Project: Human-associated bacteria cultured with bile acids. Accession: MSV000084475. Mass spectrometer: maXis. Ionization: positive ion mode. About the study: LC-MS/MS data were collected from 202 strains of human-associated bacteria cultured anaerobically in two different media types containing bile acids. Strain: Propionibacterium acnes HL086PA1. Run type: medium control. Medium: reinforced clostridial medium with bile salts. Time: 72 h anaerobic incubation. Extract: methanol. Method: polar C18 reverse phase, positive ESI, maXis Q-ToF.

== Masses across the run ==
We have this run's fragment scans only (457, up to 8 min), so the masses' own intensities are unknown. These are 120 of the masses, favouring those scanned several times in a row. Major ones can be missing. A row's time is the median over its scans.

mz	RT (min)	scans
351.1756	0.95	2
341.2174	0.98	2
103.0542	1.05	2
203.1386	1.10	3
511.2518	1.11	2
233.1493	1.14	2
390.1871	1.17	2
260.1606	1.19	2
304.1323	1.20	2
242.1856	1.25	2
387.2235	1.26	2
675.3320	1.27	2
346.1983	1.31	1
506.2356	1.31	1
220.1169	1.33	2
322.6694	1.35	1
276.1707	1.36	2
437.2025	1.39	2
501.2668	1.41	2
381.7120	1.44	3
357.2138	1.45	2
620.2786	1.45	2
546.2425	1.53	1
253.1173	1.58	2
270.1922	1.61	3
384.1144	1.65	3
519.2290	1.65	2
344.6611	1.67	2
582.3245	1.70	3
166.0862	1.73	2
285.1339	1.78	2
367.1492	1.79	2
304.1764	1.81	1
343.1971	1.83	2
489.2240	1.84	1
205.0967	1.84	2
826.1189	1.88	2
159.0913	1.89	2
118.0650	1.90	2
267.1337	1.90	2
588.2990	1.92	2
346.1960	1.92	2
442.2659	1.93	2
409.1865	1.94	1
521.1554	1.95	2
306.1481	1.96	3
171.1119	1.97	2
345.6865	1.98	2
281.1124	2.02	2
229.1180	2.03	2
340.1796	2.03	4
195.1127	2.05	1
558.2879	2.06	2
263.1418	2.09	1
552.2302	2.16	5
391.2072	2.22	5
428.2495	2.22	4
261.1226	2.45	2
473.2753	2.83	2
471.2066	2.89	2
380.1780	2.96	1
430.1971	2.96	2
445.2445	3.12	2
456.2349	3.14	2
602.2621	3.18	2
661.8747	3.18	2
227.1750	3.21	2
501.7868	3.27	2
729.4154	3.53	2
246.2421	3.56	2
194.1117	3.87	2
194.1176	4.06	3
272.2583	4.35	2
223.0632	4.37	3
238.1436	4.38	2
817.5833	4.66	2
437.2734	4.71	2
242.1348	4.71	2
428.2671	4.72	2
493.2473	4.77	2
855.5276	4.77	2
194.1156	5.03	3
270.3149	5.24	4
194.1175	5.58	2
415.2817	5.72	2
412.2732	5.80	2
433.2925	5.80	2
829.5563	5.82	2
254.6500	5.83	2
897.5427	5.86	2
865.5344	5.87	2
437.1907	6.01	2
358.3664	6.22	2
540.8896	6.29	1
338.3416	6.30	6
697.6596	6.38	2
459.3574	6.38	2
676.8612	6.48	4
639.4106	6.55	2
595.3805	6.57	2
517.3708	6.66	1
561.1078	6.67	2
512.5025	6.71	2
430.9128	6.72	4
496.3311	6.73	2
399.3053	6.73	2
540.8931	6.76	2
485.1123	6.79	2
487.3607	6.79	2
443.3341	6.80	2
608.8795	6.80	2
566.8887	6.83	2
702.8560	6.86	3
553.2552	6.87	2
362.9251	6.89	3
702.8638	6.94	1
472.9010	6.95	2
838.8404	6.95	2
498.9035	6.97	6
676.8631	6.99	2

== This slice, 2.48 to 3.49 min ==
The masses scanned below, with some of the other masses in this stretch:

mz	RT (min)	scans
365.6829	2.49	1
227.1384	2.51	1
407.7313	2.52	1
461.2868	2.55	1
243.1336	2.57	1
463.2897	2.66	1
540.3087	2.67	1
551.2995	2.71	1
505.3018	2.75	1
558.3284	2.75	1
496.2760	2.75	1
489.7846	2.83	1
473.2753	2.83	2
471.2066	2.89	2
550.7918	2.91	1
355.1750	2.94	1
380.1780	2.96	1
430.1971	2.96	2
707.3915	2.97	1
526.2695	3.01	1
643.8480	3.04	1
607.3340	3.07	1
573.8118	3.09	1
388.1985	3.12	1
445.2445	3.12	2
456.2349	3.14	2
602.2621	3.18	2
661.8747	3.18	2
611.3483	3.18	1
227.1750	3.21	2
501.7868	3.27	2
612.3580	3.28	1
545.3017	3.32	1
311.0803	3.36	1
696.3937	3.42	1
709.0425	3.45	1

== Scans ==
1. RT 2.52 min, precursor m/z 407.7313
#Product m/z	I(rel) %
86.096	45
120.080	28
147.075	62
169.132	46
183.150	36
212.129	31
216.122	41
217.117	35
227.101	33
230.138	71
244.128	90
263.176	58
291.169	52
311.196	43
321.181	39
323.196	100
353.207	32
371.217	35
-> By mass alone: 120.080 C8H10N+, 86.096 C5H12N+. Commonly read as 120.080 (phenylalanine immonium), 86.096 (leucine or isoleucine immonium), though other structures fit. No confident formula. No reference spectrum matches.

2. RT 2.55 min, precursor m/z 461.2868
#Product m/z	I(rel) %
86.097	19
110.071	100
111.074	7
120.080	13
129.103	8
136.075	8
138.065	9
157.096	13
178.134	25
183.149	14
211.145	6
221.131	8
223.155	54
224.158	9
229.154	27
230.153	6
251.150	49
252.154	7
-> By mass alone: 129.103 C6H13N2O+, 120.080 C8H10N+, 86.097 C5H12N+. Commonly read as 86.097 (leucine or isoleucine immonium), though other structures fit. No confident formula. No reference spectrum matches.

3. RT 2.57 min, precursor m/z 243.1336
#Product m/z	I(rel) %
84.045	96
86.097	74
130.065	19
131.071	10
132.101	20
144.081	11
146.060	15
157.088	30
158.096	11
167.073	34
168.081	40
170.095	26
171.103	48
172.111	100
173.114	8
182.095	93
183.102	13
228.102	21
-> Composition C11H19N2O4+; not identified further. This scan alone may not settle the call.

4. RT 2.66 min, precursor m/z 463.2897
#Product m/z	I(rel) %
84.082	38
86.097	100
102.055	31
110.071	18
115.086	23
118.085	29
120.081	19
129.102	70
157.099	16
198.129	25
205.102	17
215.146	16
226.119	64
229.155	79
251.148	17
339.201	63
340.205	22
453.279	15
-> Ion formula probably C22H40N4NaO5+. This ion alone may not settle the call. (p = 0.63).
Peak assignments: m/z 86.097 C5H12N+; m/z 102.055 C4H8NO2+; m/z 110.071 C5H8N3+; m/z 115.086 C5H11N2O+; m/z 118.085 C5H12NO2+; m/z 120.081 C8H10N+; m/z 129.102 C6H13N2O+; m/z 198.129 C14H16N+; m/z 205.102 C16H13+; m/z 251.148 C10H20N4NaO2+

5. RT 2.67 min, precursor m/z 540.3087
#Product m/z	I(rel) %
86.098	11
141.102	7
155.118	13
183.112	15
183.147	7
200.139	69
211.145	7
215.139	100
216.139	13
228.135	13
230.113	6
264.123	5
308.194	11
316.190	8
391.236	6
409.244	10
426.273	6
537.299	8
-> By mass alone: 155.118 C8H15N2O+, 141.102 C7H13N2O+. No confident formula. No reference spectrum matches.

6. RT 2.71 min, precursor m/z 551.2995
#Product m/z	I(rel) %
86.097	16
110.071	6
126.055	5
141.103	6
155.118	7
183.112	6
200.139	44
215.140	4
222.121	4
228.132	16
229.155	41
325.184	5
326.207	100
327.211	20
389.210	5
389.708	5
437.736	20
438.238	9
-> By mass alone: 141.103 C7H13N2O+, 86.097 C5H12N+. Commonly read as 86.097 (leucine or isoleucine immonium), though other structures fit. No confident formula. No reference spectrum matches.

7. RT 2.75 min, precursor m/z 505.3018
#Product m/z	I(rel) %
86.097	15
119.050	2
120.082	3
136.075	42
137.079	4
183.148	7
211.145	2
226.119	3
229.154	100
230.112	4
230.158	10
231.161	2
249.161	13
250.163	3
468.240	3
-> [M+H]+ of C26H40N4O6; a weak lead is CCC(C)C(NC(=O)C1CCCN1C(=O)C(NC(=O)C(N)Cc1ccc(O)cc1)C(C)CC)C(=O)O or something close to it. (p = 0.53).
Possible structures for C26H40N4O6 [M+H]+ (probability): CCC(C)C(NC(=O)C1CCCN1C(=O)C(NC(=O)C(N)Cc1ccc(O)cc1)C(C)CC)C(=O)O, p=0.38; CCC(C)C(NC(=O)C1CCCN1C(=O)C(CC(C)C)NC(=O)C(N)Cc1ccc(O)cc1)C(=O)O (in silico), p=0.03; CCC(C)C(NC(=O)C(N)Cc1ccc(O)cc1)C(=O)N1CCCC1C(=O)NC(CC(C)C)C(=O)O (in silico), p=0.03; other, p=0.56
Peak assignments: m/z 86.097 C5H12N+; m/z 136.075 C8H10NO+; m/z 229.154 C11H21N2O3+; m/z 249.161 C14H21N2O2+

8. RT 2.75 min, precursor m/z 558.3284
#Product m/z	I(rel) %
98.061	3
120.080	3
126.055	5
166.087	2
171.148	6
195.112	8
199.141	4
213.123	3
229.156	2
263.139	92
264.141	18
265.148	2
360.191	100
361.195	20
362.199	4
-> Likely CC(C)C(N)C(=O)NC(C(=O)N1CCCC1C(=O)N1CCCC1C(=O)NC(Cc1ccccc1)C(=O)O)C(C)C or a close isomer (C29H43N5O6, [M+H]+). (p = 0.78).
Peak assignments: m/z 126.055 C6H8NO2+; m/z 195.112 C10H15N2O2+; m/z 263.139 C14H19N2O3+; m/z 360.191 C19H26N3O4+

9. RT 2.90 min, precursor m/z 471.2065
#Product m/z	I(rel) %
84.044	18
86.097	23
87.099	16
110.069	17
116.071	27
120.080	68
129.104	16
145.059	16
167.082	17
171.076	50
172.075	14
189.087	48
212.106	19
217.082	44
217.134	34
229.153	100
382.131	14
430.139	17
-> By mass alone: 171.076 C7H11N2O3+, 120.080 C8H10N+, 116.071 C5H10NO2+, 86.097 C5H12N+, 84.044 C4H6NO+. Commonly read as 120.080 (phenylalanine immonium), 86.097 (leucine or isoleucine immonium), 84.044 (glutamate or glutamine fragment), though other structures fit. No confident formula. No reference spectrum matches.

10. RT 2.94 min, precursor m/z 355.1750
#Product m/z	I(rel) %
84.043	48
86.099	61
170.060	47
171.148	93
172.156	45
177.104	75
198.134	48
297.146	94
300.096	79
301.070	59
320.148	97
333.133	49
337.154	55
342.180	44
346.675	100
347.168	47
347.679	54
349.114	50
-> Ion formula probably C19H23N4O3+. This scan alone may not settle the call. Some main peaks are unassigned, so the spectrum may be mixed.

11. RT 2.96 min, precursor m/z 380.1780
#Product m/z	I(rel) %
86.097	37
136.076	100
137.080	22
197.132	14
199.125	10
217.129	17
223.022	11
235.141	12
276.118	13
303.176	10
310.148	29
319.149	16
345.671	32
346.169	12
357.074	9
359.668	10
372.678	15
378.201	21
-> Ion formula probably C19H24F2N3O3+. (p = 0.53).
Peak assignments: m/z 86.097 C5H12N+; m/z 346.169 C19H23FN2O3+•

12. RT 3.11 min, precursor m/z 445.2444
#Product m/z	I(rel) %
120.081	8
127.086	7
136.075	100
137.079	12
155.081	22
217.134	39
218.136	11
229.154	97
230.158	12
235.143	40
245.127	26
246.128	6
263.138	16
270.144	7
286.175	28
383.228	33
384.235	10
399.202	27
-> Neutral losses: C2H6O to 399.202. By mass alone: 120.081 C8H10N+. Tentative formulas, best first: C23H33N4O5+ 0.14. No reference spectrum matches.

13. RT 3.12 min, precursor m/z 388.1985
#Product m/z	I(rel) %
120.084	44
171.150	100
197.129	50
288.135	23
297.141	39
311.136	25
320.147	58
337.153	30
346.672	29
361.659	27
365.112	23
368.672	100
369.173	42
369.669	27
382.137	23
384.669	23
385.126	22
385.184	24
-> Ion formula probably C19H26N5O4+. Some main peaks are unassigned, so the spectrum may be mixed.

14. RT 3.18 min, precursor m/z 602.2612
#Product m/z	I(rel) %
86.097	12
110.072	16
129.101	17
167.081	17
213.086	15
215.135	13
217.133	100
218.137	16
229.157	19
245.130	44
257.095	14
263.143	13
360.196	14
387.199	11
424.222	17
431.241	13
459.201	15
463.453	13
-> Ion formula probably C29H40N5O7S+. This scan alone may not settle the call. (p = 0.72).
Possible structures for C29H39N5O7S [M+H]+ (probability): CSCCC(NC(=O)C1CCC(=O)N1)C(=O)N1CCCC1C(=O)NC(Cc1ccccc1)C(=O)N1CCCC1C(=O)O (in silico), p=0.14; other, p=0.86
Peak assignments: m/z 86.097 C5H12N+; m/z 110.072 C5H8N3+; m/z 167.081 C8H11N2O2+; m/z 217.133 C13H17N2O+; m/z 229.157 C14H19N3+•; m/z 387.199 C23H31O3S+; m/z 459.201 C26H27N4O4+

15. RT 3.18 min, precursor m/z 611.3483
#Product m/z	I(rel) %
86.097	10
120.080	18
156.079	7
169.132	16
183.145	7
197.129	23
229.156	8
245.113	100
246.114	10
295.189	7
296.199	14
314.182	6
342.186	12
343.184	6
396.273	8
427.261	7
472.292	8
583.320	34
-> By mass alone: 120.080 C8H10N+, 86.097 C5H12N+. Commonly read as 120.080 (phenylalanine immonium), though other structures fit. No confident formula. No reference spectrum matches.

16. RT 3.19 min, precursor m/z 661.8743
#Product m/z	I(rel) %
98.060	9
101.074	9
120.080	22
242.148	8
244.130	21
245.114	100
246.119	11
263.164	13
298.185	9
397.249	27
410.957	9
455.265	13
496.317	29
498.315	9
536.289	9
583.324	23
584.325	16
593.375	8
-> By mass alone: 120.080 C8H10N+. Commonly read as 120.080 (phenylalanine immonium), though other structures fit. No confident formula. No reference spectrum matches.

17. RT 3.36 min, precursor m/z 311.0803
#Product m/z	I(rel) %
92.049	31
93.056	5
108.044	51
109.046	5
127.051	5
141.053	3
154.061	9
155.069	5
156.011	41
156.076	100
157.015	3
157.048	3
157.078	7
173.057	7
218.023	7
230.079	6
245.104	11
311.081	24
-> [M+H]+ of C12H14N4O4S, probably Sulfadimethoxine, COc1cc(NS(=O)(=O)c2ccc(N)cc2)nc(OC)n1. (p = 0.79). Class: Benzene and substituted derivatives.
Possible structures for C12H14N4O4S [M+H]+ (probability): Sulfadimethoxine, COc1cc(NS(=O)(=O)c2ccc(N)cc2)nc(OC)n1, p=0.79; sulphamoprine, COc1cc(OC)nc(NS(=O)(=O)c2ccc(N)cc2)n1, p=0.09; Sulfadoxine, COc1ncnc(NS(=O)(=O)c2ccc(N)cc2)c1OC, p=0.05; other, p=0.07
Peak assignments: m/z 92.049 C6H6N+ (piece *c1ccc(N)cc1); m/z 108.044 C6H6NO+; m/z 127.051 C5H7N2O2+; m/z 154.061 C6H8N3O2+ (piece *Nc1cc(OC)nc(OC)n1); m/z 156.011 C6H6NO2S+ (piece *S(=O)(=O)c1ccc(N)cc1); m/z 156.076 C6H10N3O2+ (piece *Nc1cc(OC)nc(OC)n1); m/z 218.023 C6H8N3O4S+ (piece *S(=O)(=O)Nc1cc(OC)nc(OC)n1); m/z 245.104 C12H13N4O2+ (H2O2S lost); m/z 311.081 C12H15N4O4S+ (precursor)

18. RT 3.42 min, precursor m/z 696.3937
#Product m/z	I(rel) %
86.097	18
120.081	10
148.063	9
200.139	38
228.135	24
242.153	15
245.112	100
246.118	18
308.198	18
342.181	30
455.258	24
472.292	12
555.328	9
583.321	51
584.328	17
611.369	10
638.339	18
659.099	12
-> By mass alone: 120.081 C8H10N+, 86.097 C5H12N+. Commonly read as 86.097 (leucine or isoleucine immonium), though other structures fit. No confident formula. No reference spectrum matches.

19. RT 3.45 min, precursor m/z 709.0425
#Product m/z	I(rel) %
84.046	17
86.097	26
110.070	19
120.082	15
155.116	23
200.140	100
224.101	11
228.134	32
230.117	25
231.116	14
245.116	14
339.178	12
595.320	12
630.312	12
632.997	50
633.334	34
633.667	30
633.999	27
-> By mass alone: 86.097 C5H12N+. Commonly read as 86.097 (leucine or isoleucine immonium), though other structures fit. No confident formula. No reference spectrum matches.

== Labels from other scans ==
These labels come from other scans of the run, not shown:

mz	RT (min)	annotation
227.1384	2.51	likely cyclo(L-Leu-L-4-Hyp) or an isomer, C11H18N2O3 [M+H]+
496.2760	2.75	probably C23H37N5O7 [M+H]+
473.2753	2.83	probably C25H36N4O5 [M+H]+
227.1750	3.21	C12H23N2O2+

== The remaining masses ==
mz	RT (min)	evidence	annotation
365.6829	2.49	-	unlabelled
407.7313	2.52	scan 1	unlabelled
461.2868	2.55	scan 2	unlabelled
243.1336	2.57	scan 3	probably C11H19N2O4+
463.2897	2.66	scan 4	tentatively C22H40N4NaO5+
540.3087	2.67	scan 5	unlabelled
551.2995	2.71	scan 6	unlabelled
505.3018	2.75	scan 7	tentatively CCC(C)C(NC(=O)C1CCCN1C(=O)C(NC(=O)C(N)Cc1ccc(O)cc1)C(C)CC)C(=O)O or an isomer, C26H40N4O6 [M+H]+
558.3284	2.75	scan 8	likely CC(C)C(N)C(=O)NC(C(=O)N1CCCC1C(=O)N1CCCC1C(=O)NC(Cc1ccccc1)C(=O)O)C(C)C or an isomer, C29H43N5O6 [M+H]+
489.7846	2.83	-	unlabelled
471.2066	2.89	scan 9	unlabelled
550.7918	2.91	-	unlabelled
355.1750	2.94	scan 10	tentatively C19H23N4O3+ (the spectrum may be mixed)
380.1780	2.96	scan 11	tentatively C19H24F2N3O3+
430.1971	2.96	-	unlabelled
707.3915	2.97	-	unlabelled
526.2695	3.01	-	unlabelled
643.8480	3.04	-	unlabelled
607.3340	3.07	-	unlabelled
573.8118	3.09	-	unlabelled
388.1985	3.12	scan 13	tentatively C19H26N5O4+ (the spectrum may be mixed)
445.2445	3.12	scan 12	unlabelled
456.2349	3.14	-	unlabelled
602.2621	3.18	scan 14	tentatively C29H40N5O7S+
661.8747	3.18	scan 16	unlabelled
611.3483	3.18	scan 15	unlabelled
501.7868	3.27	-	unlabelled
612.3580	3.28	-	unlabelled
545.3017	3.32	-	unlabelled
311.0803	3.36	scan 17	likely Sulfadimethoxine, C12H14N4O4S [M+H]+, often an added standard
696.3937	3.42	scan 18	unlabelled
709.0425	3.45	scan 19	unlabelled